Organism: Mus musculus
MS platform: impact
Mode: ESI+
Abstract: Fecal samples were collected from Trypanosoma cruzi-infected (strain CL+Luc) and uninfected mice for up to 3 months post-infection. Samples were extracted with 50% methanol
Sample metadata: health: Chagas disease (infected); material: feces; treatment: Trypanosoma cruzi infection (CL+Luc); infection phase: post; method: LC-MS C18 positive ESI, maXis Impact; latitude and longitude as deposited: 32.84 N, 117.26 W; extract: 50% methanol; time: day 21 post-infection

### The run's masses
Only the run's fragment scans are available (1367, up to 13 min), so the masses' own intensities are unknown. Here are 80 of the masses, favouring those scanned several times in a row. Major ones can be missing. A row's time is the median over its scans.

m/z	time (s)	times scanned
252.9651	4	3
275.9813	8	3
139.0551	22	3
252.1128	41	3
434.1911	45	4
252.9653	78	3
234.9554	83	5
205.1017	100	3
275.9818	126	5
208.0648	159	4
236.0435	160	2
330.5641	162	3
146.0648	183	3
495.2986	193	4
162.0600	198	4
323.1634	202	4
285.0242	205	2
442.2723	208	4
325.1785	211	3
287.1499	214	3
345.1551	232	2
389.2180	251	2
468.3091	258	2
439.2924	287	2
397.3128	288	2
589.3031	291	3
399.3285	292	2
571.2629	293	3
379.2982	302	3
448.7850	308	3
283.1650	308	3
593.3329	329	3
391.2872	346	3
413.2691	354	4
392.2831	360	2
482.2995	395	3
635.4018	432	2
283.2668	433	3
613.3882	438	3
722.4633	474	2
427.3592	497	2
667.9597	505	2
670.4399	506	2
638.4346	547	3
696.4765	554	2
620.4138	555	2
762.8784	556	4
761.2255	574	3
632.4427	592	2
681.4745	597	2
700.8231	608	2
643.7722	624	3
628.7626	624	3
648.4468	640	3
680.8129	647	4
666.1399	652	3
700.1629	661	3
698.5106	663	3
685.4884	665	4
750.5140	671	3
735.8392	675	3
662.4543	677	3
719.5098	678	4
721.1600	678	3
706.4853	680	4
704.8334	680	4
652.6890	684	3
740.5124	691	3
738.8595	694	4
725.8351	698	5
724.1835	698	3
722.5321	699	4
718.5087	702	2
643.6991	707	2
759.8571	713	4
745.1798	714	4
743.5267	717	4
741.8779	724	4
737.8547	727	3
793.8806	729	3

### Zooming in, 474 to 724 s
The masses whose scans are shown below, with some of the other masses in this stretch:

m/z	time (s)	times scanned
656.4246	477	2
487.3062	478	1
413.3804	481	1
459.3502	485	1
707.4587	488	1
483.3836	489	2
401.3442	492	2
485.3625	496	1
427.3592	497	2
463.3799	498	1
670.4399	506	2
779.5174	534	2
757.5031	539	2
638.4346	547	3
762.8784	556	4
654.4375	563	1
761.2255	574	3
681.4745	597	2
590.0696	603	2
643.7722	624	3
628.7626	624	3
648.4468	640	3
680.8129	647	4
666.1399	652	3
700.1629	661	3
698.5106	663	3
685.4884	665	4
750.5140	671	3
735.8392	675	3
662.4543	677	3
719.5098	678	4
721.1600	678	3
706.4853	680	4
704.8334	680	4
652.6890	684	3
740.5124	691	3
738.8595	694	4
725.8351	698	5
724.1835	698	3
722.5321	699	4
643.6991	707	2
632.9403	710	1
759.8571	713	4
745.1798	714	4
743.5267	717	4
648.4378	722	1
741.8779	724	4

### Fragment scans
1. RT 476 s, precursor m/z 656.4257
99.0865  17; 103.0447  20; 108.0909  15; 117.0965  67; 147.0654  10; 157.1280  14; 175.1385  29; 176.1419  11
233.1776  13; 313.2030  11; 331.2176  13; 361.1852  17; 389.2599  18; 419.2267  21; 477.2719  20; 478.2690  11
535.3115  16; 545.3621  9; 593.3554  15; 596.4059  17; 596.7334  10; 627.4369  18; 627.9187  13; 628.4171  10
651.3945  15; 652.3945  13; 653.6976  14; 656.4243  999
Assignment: Mass differences fit C2H4O2 to 596.4059.

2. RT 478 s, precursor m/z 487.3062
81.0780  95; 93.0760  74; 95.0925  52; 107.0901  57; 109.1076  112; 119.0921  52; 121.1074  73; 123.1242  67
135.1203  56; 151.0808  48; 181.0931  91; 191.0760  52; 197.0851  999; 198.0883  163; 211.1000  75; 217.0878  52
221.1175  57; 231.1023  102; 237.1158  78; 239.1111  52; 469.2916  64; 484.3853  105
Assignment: Composition C29H43O6+; not identified further. A better scan would help confirm this. Some main peaks are unassigned, so the spectrum may be mixed.

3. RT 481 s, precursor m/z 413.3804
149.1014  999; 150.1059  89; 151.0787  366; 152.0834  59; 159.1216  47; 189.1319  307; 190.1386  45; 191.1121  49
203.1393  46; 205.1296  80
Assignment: Best ion formula, uncertain: C29H49O+. A better scan would help confirm this. Some main peaks are unassigned, so the spectrum may be mixed.

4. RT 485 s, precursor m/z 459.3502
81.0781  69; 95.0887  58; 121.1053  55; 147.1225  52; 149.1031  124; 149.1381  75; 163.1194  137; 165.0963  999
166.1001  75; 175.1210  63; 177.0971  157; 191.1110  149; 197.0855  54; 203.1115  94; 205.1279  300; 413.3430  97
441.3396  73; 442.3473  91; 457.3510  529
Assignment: Composition C29H47O4+; not identified further. A better scan would help confirm this. Some main peaks are unassigned, so the spectrum may be mixed.

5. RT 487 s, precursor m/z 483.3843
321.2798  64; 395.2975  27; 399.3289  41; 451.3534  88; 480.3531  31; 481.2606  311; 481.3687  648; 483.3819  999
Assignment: Best ion formula, uncertain: C30H52NaO3+. A better scan would help confirm this.

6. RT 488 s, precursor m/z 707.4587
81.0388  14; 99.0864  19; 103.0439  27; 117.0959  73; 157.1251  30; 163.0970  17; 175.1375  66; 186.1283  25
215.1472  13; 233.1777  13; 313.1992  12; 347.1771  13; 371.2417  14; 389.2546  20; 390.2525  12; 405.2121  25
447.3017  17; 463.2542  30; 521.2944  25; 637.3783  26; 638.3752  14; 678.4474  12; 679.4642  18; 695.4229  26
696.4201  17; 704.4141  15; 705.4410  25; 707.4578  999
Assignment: Best ion formula, uncertain: C34H68NaO13+. A better scan would help confirm this.

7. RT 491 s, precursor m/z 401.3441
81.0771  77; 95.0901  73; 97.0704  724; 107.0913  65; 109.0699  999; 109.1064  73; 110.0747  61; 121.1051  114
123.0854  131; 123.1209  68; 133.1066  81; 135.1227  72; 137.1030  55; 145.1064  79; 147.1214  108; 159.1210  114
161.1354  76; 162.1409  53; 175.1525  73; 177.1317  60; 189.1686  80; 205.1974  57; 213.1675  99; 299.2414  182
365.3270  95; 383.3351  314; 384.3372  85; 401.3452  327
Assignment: Ion C27H45O2+, likely [M+H]+ of C27H44O2; structure open. Some main peaks are unassigned, so the spectrum may be mixed.

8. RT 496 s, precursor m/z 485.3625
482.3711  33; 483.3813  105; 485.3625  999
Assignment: Composition C29H50NaO4+; not identified further. This ion alone may not settle the call.

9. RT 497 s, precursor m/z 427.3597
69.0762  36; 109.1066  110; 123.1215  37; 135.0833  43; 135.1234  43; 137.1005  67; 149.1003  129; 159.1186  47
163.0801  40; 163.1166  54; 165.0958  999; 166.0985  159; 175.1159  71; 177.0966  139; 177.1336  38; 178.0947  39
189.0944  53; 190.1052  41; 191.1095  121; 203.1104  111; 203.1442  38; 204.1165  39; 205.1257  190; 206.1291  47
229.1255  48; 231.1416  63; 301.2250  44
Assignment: Composition C29H47O2+; not identified further. A better scan would help confirm this. Some main peaks are unassigned, so the spectrum may be mixed.

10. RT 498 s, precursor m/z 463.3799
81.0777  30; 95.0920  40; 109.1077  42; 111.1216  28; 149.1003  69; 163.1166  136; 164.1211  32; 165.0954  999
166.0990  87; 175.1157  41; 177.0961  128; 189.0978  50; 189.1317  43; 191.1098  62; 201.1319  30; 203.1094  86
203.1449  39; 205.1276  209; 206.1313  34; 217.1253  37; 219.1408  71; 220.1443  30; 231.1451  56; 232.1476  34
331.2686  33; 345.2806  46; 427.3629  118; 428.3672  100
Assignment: Best ion formula, uncertain: C29H51O4+. This ion alone may not settle the call. Some main peaks are unassigned, so the spectrum may be mixed.

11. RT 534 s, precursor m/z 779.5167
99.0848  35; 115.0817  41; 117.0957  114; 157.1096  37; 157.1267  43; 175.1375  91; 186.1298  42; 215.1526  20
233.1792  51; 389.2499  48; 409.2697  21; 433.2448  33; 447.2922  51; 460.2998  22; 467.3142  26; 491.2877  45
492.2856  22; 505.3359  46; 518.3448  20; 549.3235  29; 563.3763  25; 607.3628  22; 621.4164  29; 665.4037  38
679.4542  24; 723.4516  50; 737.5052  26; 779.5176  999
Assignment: Mass differences fit C2H2O to 737.5052, C4H8 to 723.4516.

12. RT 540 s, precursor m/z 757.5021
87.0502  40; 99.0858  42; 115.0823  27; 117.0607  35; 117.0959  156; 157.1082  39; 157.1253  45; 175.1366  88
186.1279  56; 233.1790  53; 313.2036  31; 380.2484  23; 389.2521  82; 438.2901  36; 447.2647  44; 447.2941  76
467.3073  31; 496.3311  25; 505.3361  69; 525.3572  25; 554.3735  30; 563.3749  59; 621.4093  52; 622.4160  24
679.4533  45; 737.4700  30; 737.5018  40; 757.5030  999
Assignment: Mass differences fit HF to 737.5018, C6H6 to 679.4533.

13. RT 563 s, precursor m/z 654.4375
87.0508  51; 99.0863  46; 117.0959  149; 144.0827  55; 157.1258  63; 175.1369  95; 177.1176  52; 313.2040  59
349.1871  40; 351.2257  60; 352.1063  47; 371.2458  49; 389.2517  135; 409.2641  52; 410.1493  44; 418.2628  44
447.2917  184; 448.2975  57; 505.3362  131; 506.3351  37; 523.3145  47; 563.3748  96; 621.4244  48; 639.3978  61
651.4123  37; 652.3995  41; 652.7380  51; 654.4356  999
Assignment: Mass differences fit C3H9NO2 to 563.3748. By mass alone: 144.0827 C10H10N+.

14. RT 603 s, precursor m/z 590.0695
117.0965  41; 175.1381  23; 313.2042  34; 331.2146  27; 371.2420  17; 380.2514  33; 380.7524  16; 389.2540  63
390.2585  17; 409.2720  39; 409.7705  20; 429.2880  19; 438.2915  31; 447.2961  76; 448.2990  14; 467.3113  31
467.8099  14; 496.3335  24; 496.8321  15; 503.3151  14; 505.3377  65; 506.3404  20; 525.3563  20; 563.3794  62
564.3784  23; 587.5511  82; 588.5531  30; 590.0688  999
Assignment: Likely inorganic or metal-containing ion. A better scan would help confirm this. Estimated probability 0.77.

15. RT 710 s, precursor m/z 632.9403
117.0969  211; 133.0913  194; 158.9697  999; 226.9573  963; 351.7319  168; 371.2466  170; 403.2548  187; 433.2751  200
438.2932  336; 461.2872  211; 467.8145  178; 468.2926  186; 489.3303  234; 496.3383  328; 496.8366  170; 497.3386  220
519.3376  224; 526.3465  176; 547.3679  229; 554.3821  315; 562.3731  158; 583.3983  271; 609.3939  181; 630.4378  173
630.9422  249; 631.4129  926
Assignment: Likely inorganic or metal-containing ion. A better scan would help confirm this. Estimated probability 0.69.

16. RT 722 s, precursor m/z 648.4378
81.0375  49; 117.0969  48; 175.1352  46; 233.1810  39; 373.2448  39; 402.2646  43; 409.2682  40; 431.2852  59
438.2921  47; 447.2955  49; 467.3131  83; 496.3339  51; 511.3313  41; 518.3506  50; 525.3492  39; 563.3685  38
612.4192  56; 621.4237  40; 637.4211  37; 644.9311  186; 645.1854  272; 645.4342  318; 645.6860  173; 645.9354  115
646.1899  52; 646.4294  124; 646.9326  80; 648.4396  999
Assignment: Mass differences fit HCN to 621.4237, 2 H2O to 612.4192.

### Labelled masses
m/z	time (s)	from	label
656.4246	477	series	probably an ethoxylated polymer, one of a series 44.026 Da apart in neutral mass
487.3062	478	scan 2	probably C29H43O6+ (the spectrum may be mixed)
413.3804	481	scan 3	tentatively C29H49O+ (the spectrum may be mixed)
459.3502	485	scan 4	probably C29H47O4+ (the spectrum may be mixed)
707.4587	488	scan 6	tentatively C34H68NaO13+, in a PEG-type series, so probably a contaminant
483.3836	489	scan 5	tentatively C30H52NaO3+
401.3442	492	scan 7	probably C27H44O2 [M+H]+ (the spectrum may be mixed)
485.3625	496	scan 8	probably C29H50NaO4+
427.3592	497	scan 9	probably C29H47O2+ (the spectrum may be mixed)
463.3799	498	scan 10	tentatively C29H51O4+ (the spectrum may be mixed)
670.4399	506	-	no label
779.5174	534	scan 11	no label
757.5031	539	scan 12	no label
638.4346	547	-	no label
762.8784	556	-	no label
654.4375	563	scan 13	no label
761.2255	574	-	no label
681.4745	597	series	probably an ethoxylated polymer, one of a series 44.026 Da apart in neutral mass
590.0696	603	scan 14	probably an inorganic or metal-containing ion
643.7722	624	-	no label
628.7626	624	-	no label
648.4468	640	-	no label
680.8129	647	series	probably an ethoxylated polymer, one of a series 44.026 Da apart in neutral mass
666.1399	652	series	probably an ethoxylated polymer, one of a series 44.026 Da apart in neutral mass
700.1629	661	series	probably an ethoxylated polymer, one of a series 44.026 Da apart in neutral mass
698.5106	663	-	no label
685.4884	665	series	probably an ethoxylated polymer, one of a series 44.026 Da apart in neutral mass
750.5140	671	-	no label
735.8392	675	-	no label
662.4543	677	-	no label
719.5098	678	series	probably an ethoxylated polymer, one of a series 44.026 Da apart in neutral mass
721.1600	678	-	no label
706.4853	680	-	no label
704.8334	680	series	probably an ethoxylated polymer, one of a series 44.026 Da apart in neutral mass
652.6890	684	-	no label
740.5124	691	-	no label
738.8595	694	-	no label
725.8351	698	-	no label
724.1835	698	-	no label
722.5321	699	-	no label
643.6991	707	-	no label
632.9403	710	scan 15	probably an inorganic or metal-containing ion
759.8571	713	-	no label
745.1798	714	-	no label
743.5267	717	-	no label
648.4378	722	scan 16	no label
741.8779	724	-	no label